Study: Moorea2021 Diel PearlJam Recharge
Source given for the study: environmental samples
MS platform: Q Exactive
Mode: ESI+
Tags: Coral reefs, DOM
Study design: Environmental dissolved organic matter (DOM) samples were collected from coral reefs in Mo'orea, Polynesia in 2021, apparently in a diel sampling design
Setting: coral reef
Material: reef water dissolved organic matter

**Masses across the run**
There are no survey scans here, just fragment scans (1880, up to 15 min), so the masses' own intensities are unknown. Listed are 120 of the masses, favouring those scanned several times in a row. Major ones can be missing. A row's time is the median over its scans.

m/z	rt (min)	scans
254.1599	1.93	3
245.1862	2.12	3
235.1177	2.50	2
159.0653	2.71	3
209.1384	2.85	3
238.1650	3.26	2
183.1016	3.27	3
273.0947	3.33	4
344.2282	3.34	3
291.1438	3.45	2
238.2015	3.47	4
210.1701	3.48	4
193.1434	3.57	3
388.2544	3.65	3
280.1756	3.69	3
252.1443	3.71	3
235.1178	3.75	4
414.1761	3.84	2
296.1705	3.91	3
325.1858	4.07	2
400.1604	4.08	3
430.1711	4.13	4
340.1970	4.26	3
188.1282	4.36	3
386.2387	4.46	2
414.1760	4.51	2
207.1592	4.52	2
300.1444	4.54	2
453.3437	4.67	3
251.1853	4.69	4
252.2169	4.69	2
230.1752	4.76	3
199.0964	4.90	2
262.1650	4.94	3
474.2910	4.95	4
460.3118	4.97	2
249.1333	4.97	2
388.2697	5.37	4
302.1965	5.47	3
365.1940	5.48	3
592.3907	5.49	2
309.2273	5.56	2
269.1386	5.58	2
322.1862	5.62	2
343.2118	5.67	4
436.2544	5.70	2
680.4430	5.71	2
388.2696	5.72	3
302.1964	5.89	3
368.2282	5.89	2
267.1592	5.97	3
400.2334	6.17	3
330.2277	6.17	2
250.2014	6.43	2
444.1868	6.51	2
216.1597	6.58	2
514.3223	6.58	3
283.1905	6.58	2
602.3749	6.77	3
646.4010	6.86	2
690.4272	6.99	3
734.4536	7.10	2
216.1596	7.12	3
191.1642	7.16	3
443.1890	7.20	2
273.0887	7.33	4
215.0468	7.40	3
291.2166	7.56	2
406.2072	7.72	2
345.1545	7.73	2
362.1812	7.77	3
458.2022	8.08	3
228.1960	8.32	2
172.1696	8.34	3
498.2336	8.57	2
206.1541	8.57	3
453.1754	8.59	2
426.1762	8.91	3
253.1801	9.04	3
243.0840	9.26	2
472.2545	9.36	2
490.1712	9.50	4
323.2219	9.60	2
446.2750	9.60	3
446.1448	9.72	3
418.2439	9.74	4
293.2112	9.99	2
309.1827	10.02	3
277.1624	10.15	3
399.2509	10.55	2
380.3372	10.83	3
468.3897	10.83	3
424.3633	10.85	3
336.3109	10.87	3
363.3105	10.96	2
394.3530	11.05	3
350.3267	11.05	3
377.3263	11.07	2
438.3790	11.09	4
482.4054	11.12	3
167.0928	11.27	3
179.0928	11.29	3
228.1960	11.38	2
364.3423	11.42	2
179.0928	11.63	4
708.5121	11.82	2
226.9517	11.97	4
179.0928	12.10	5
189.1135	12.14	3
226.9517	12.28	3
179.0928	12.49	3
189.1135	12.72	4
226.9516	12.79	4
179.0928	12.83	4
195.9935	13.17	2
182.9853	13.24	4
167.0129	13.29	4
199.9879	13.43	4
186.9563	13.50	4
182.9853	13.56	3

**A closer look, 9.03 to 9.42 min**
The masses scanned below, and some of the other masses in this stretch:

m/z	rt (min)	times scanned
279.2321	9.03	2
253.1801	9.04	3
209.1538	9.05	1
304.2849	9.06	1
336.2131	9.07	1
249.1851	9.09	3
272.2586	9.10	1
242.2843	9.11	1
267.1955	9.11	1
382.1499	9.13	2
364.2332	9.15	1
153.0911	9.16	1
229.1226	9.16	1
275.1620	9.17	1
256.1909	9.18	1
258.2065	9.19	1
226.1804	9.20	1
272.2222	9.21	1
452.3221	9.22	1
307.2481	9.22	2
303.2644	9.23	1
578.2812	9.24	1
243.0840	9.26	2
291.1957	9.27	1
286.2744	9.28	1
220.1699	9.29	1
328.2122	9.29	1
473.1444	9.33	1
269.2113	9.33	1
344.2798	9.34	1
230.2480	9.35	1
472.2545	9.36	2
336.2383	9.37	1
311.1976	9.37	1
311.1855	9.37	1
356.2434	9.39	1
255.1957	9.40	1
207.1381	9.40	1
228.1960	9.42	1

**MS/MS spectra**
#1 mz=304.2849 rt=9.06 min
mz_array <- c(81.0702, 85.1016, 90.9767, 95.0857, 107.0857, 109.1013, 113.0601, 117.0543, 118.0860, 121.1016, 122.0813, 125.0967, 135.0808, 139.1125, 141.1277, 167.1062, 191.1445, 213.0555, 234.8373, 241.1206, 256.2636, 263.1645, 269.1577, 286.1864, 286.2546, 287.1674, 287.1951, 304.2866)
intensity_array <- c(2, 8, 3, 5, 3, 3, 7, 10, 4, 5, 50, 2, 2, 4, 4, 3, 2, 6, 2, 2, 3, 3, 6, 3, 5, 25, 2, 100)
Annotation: C17H38NO3+; most likely C17H37NO3 as [M+H]+. No structure assigned.
Structure candidates for C17H37NO3 [M+H]+, most likely first: N,N-bis(2-hydroxyethyl)tridecan-1-amine oxide, CCCCCCCCCCCCC[N+]([O-])(CCO)CCO: 47%; other: 53%
Peak formulas, by exact mass: m/z 81.0702 C6H9+; m/z 85.1016 C6H13+; m/z 95.0857 C7H11+; m/z 107.0857 C8H11+; m/z 109.1013 C8H13+; m/z 113.0601 C6H9O2+; m/z 117.0543 C5H9O3+; m/z 118.0860 C5H12NO2+; m/z 121.1016 C9H13+; m/z 122.0813 C4H12NO3+; m/z 125.0967 C8H13O+; m/z 139.1125 C9H15O+; m/z 141.1277 C9H17O+; m/z 256.2636 C16H34NO+ loss of CH4O2; m/z 304.2866 precursor

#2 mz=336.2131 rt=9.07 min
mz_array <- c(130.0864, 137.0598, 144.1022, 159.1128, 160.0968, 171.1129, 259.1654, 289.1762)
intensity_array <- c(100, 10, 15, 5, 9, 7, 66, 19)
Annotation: Best ion formula, uncertain: C14H30N3O6+.
Peak formulas, by exact mass: m/z 130.0864 C6H12NO2+; m/z 137.0598 C8H9O2+; m/z 144.1022 C7H14NO2+; m/z 159.1128 C7H15N2O2+; m/z 160.0968 C7H14NO3+; m/z 171.1129 C8H15N2O2+; m/z 259.1654 C12H23N2O4+ loss of C2H7NO2; m/z 289.1762 C13H25N2O5+ loss of CH5NO

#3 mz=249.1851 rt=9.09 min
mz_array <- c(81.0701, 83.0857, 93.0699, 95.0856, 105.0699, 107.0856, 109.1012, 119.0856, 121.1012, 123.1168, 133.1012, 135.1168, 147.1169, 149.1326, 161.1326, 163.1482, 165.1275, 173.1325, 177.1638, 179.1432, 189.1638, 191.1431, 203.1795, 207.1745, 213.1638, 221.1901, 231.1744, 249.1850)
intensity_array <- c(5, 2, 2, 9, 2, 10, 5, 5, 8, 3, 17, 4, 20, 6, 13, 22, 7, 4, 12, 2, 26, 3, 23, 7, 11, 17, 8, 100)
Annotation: Ion formula C16H25O2+; adduct and structure open.
Peak formulas, by exact mass: m/z 81.0701 C6H9+; m/z 83.0857 C6H11+; m/z 93.0699 C7H9+; m/z 95.0856 C7H11+; m/z 105.0699 C8H9+; m/z 107.0856 C8H11+; m/z 109.1012 C8H13+; m/z 119.0856 C9H11+; m/z 121.1012 C9H13+; m/z 123.1168 C9H15+; m/z 133.1012 C10H13+; m/z 135.1168 C10H15+; m/z 147.1169 C11H15+; m/z 149.1326 C11H17+; m/z 161.1326 C12H17+ loss of C4H8O2; m/z 163.1482 C12H19+ loss of C4H6O2; m/z 165.1275 C11H17O+ loss of C5H8O; m/z 173.1325 C13H17+ loss of C3H8O2; m/z 177.1638 C13H21+ loss of C3H4O2; m/z 179.1432 C12H19O+ loss of C4H6O; m/z 189.1638 C14H21+ loss of C2H4O2; m/z 191.1431 C13H19O+ loss of C3H6O; m/z 203.1795 C15H23+ loss of CH2O2; m/z 207.1745 C14H23O+ loss of C2H2O; m/z 213.1638 C16H21+ loss of 2 H2O; m/z 221.1901 C15H25O+ loss of CO; m/z 231.1744 C16H23O+ loss of H2O; m/z 249.1850 precursor

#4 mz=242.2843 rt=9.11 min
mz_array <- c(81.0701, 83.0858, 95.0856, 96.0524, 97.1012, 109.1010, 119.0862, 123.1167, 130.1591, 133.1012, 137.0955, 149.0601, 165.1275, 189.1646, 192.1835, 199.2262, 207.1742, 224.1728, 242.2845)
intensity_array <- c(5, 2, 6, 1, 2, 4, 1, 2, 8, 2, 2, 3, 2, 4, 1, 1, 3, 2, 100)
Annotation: Ion formula C16H36N+; adduct and structure open.

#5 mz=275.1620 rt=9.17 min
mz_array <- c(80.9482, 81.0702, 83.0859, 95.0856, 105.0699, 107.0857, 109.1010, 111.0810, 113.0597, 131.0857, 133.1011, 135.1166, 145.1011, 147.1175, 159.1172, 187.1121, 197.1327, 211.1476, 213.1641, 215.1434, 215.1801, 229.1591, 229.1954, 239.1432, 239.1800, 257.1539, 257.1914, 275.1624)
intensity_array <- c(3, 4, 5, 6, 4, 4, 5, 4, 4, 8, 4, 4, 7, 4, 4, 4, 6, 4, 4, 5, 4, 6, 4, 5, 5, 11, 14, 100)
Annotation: Ion formula C15H24NaO3+; adduct and structure open. Another ion of the same compound would help confirm this.
Peak formulas, by exact mass: m/z 81.0702 C6H9+; m/z 83.0859 C6H11+; m/z 95.0856 C7H11+; m/z 105.0699 C8H9+; m/z 107.0857 C8H11+; m/z 109.1010 C8H13+; m/z 111.0810 C7H11O+; m/z 113.0597 C6H9O2+; m/z 131.0857 C10H11+; m/z 133.1011 C10H13+; m/z 135.1166 C10H15+; m/z 145.1011 C11H13+; m/z 147.1175 C11H15+; m/z 159.1172 C12H15+; m/z 187.1121 C13H15O+; m/z 197.1327 C15H17+; m/z 215.1434 C15H19O+; m/z 275.1624 precursor

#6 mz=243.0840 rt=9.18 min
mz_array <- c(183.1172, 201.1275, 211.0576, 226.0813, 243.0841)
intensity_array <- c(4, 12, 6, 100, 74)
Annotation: C15H15OS+; most likely C15H14OS as [M+H]+. No structure assigned.
Structure candidates for C15H14OS [M+H]+, most likely first: 9,9-dimethylthioxanthene 10-oxide, CC1(C)c2ccccc2S(=O)c2ccccc21: 10%; 2,7-dimethyl-9H-thioxanthene 10-oxide, Cc1ccc2c(c1)Cc1cc(C)ccc1S2=O: 7%; 2-ethyl-8-methyldibenzothiophene 5-oxide, CCc1ccc2c(c1)-c1cc(C)ccc1S2=O: 4%; 1,2-dimethyl-9H-thioxanthene 10-oxide, Cc1ccc2c(c1C)Cc1ccccc1S2=O: 4%; other: 75%
Peak formulas, by exact mass: m/z 183.1172 C14H15+ loss of COS; m/z 211.0576 C14H11S+ loss of CH4O; m/z 226.0813 C15H14S+•; m/z 243.0841 precursor

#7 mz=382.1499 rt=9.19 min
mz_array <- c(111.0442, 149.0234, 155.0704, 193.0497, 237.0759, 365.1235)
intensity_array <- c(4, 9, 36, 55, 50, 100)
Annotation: C18H24NO8+; most likely C18H20O8 as [M+NH4]+. No structure assigned. Likely class: Carboxylic acids and derivatives.
Structure candidates for C18H20O8 [M+NH4]+, most likely first: O=C1CCCCC(=O)OCCOC(=O)c2cccc(c2)C(=O)OCCO1: 15%; O=C1CCCCC(=O)OCCOC(=O)c2ccccc2C(=O)OCCO1 (in silico): 5%; O=C1CCCCC(=O)OCCOC(=O)c2ccc(cc2)C(=O)OCCO1 (in silico): 3%; other: 77%
Peak formulas, by exact mass: m/z 111.0442 C6H7O2+; m/z 149.0234 C8H5O3+; m/z 155.0704 C8H11O3+; m/z 193.0497 C10H9O4+; m/z 237.0759 C12H13O5+; m/z 365.1235 C18H21O8+ loss of NH3

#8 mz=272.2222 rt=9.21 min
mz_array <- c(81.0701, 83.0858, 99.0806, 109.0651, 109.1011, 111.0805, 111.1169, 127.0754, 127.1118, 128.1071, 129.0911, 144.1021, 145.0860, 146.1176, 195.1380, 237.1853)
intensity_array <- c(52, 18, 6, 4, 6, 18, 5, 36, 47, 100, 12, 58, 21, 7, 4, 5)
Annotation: Ion formula C15H30NO3+; adduct and structure open.
Peak formulas, by exact mass: m/z 81.0701 C6H9+; m/z 83.0858 C6H11+; m/z 99.0806 C6H11O+; m/z 109.0651 C7H9O+; m/z 109.1011 C8H13+; m/z 111.0805 C7H11O+; m/z 111.1169 C8H15+; m/z 127.0754 C7H11O2+; m/z 127.1118 C8H15O+; m/z 129.0911 C7H13O2+; m/z 145.0860 C7H13O3+; m/z 195.1380 C12H19O2+; m/z 237.1853 C15H25O2+ loss of H2O + NH3

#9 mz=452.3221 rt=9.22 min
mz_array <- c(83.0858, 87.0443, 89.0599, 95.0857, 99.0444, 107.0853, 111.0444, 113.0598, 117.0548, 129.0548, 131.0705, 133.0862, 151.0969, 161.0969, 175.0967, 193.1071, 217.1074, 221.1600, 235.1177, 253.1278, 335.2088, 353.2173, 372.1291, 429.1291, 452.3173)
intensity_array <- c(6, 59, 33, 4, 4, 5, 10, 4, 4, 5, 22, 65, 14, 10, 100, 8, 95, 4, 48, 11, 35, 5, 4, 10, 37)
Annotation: C22H46NO8+; most likely C22H42O8 as [M+NH4]+. No structure assigned.
Peak formulas, by exact mass: m/z 83.0858 C6H11+; m/z 87.0443 C4H7O2+; m/z 89.0599 C4H9O2+; m/z 95.0857 C7H11+; m/z 99.0444 C5H7O2+; m/z 107.0853 C8H11+; m/z 111.0444 C6H7O2+; m/z 113.0598 C6H9O2+; m/z 117.0548 C5H9O3+; m/z 129.0548 C6H9O3+; m/z 131.0705 C6H11O3+; m/z 133.0862 C6H13O3+; m/z 151.0969 C6H15O4+; m/z 161.0969 C11H13O+; m/z 175.0967 C8H15O4+; m/z 193.1071 C8H17O5+; m/z 217.1074 C10H17O5+; m/z 235.1177 C10H19O6+; m/z 253.1278 C10H21O7+; m/z 353.2173 C16H33O8+ loss of C6H13N; m/z 452.3173 precursor

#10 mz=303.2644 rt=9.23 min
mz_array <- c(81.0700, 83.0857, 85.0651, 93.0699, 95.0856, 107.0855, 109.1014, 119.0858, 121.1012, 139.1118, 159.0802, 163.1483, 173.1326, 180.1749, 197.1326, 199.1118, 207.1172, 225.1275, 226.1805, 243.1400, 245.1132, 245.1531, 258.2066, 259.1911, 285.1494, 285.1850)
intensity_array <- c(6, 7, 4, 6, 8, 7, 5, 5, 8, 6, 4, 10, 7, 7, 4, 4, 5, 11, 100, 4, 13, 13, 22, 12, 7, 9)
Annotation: Best ion formula, uncertain: C16H35N2O3+.
Peak formulas, by exact mass: m/z 81.0700 C6H9+; m/z 83.0857 C6H11+; m/z 85.0651 C5H9O+; m/z 93.0699 C7H9+; m/z 95.0856 C7H11+; m/z 107.0855 C8H11+; m/z 109.1014 C8H13+; m/z 119.0858 C9H11+; m/z 121.1012 C9H13+; m/z 139.1118 C9H15O+; m/z 163.1483 C12H19+; m/z 226.1805 C13H24NO2+; m/z 258.2066 C14H28NO3+ loss of C2H7N

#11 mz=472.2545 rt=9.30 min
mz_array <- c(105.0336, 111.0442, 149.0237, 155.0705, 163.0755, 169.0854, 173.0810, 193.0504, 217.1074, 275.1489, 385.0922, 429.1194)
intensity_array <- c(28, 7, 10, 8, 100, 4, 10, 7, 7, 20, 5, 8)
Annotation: C23H38NO9+; most likely C23H34O9 as [M+NH4]+. No structure assigned. Likely class: Benzene and substituted derivatives.
Peak formulas, by exact mass: m/z 105.0336 C7H5O+; m/z 111.0442 C6H7O2+; m/z 149.0237 C8H5O3+; m/z 155.0705 C8H11O3+; m/z 163.0755 C10H11O2+; m/z 169.0854 C9H13O3+; m/z 173.0810 C8H13O4+; m/z 193.0504 C10H9O4+; m/z 217.1074 C10H17O5+; m/z 275.1489 C13H23O6+

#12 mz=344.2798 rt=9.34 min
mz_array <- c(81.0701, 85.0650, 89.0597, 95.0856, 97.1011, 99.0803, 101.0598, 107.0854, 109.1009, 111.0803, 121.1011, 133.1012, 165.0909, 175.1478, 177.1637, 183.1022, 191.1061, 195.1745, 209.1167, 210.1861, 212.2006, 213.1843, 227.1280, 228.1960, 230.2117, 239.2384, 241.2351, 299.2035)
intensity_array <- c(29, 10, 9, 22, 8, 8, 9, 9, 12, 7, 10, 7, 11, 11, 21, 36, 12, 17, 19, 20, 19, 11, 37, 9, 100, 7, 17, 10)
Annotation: Ion formula C19H38NO4+; adduct and structure open. This scan alone may not settle the call.
Peak formulas, by exact mass: m/z 81.0701 C6H9+; m/z 85.0650 C5H9O+; m/z 95.0856 C7H11+; m/z 97.1011 C7H13+; m/z 99.0803 C6H11O+; m/z 101.0598 C5H9O2+; m/z 107.0854 C8H11+; m/z 109.1009 C8H13+; m/z 111.0803 C7H11O+; m/z 121.1011 C9H13+; m/z 133.1012 C10H13+; m/z 165.0909 C10H13O2+; m/z 175.1478 C13H19+; m/z 177.1637 C13H21+; m/z 183.1022 C10H15O3+; m/z 195.1745 C13H23O+; m/z 210.1861 C13H24NO+; m/z 212.2006 C13H26NO+; m/z 213.1843 C13H25O2+; m/z 228.1960 C13H26NO2+; m/z 230.2117 C13H28NO2+

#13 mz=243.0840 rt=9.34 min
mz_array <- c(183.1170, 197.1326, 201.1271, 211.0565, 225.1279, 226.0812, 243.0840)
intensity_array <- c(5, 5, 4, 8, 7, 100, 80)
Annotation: C15H15OS+; most likely C15H14OS as [M+H]+. No structure assigned.
Structure candidates for C15H14OS [M+H]+, most likely first: 9,9-dimethylthioxanthene 10-oxide, CC1(C)c2ccccc2S(=O)c2ccccc21: 10%; 2,7-dimethyl-9H-thioxanthene 10-oxide, Cc1ccc2c(c1)Cc1cc(C)ccc1S2=O: 7%; 2-ethyl-8-methyldibenzothiophene 5-oxide, CCc1ccc2c(c1)-c1cc(C)ccc1S2=O: 4%; 1,2-dimethyl-9H-thioxanthene 10-oxide, Cc1ccc2c(c1C)Cc1ccccc1S2=O: 4%; other: 75%
Peak formulas, by exact mass: m/z 183.1170 C14H15+ loss of COS; m/z 226.0812 C15H14S+•; m/z 243.0840 precursor

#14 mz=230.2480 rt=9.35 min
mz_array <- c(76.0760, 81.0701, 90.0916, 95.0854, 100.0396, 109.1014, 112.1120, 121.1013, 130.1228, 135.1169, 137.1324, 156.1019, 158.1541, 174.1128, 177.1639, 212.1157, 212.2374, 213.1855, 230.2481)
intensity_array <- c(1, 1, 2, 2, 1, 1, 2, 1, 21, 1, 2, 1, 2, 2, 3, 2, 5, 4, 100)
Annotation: C14H32NO+; most likely C14H31NO as [M+H]+. No structure assigned.
Peak formulas, by exact mass: m/z 76.0760 C3H10NO+; m/z 81.0701 C6H9+; m/z 90.0916 C4H12NO+; m/z 95.0854 C7H11+; m/z 109.1014 C8H13+; m/z 112.1120 C7H14N+; m/z 130.1228 C7H16NO+; m/z 158.1541 C9H20NO+ loss of C5H12; m/z 212.2374 C14H30N+ loss of H2O; m/z 230.2481 precursor

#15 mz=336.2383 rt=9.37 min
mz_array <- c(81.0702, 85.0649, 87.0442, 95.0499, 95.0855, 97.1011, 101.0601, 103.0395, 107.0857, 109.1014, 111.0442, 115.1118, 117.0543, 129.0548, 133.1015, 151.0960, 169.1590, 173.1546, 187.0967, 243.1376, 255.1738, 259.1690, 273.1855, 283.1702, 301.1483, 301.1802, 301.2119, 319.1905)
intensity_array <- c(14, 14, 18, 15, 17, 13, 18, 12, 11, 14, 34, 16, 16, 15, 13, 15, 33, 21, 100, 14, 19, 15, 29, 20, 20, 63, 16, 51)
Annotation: Ion formula C16H34NO6+; adduct and structure open. This scan alone may not settle the call.

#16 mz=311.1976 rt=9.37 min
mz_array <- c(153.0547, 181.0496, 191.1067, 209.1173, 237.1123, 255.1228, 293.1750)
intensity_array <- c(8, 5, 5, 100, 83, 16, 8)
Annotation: Best ion formula, uncertain: C14H32O5P+. The call may need more than this one scan. Some main peaks are unassigned, so the spectrum may be mixed.

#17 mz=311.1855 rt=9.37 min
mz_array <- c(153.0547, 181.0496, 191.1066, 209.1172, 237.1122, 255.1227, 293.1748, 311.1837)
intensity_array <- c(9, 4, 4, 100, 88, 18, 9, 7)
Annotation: Best ion formula, uncertain: C17H27O5+.
Peak formulas, by exact mass: m/z 153.0547 C8H9O3+; m/z 181.0496 C9H9O4+; m/z 191.1066 C12H15O2+; m/z 209.1172 C12H17O3+; m/z 237.1122 C13H17O4+ loss of C4H10O; m/z 255.1227 C13H19O5+ loss of C4H8; m/z 293.1748 C17H25O4+ loss of H2O; m/z 311.1837 precursor

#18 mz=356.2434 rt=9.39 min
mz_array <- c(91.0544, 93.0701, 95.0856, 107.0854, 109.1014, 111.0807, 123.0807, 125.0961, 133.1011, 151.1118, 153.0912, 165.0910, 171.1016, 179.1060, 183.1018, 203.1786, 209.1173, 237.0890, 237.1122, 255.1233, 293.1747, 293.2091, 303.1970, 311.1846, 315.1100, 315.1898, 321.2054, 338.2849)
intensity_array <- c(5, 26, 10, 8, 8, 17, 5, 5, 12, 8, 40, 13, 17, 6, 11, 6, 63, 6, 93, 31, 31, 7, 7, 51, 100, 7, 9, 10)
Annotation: Best ion formula, uncertain: C19H34NO5+. This scan alone may not settle the call.
Peak formulas, by exact mass: m/z 91.0544 C7H7+; m/z 93.0701 C7H9+; m/z 95.0856 C7H11+; m/z 107.0854 C8H11+; m/z 109.1014 C8H13+; m/z 111.0807 C7H11O+; m/z 123.0807 C8H11O+; m/z 125.0961 C8H13O+; m/z 133.1011 C10H13+; m/z 151.1118 C10H15O+; m/z 153.0912 C9H13O2+; m/z 165.0910 C10H13O2+; m/z 171.1016 C9H15O3+; m/z 179.1060 C11H15O2+; m/z 183.1018 C10H15O3+; m/z 209.1173 C12H17O3+; m/z 255.1233 C13H19O5+; m/z 293.1747 C17H25O4+; m/z 303.1970 C19H27O3+ loss of 2 H2O + NH3; m/z 311.1846 C17H27O5+ loss of C2H7N; m/z 321.2054 C19H29O4+ loss of H2O + NH3

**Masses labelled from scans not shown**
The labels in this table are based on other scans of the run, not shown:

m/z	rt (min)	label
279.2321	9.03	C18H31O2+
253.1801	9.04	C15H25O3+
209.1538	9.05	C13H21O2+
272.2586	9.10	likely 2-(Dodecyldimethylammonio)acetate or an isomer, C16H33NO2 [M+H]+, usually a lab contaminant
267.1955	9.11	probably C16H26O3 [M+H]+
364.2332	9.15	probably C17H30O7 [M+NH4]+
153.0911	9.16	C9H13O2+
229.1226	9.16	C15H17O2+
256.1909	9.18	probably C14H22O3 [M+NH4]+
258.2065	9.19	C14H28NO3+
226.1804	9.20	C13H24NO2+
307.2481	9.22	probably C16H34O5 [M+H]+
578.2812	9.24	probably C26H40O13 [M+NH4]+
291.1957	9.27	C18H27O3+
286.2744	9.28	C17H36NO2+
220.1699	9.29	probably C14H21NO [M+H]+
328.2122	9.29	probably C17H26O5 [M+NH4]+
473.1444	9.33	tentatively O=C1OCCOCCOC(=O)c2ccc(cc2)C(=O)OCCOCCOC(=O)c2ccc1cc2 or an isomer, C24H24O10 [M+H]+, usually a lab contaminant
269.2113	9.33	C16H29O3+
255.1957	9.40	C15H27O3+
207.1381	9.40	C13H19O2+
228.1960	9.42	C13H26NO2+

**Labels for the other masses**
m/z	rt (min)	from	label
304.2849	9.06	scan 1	probably C17H37NO3 [M+H]+
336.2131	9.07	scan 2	tentatively C14H30N3O6+
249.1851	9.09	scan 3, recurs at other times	C16H25O2+ (perhaps background, or a peak's tail)
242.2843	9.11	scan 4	probably C16H36N+
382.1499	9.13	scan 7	probably C18H20O8 [M+NH4]+
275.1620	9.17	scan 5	probably C15H24NaO3+
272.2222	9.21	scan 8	C15H30NO3+
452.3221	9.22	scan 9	probably C22H42O8 [M+NH4]+
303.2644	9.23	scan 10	tentatively C16H35N2O3+
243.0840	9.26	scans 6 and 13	probably C15H14OS [M+H]+
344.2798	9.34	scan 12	probably C19H38NO4+
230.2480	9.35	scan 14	probably C14H31NO [M+H]+
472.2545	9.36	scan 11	probably C23H34O9 [M+NH4]+
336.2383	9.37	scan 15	probably C16H34NO6+
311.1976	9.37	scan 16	tentatively C14H32O5P+ (the spectrum may be mixed)
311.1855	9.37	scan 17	tentatively C17H27O5+
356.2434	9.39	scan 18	tentatively C19H34NO5+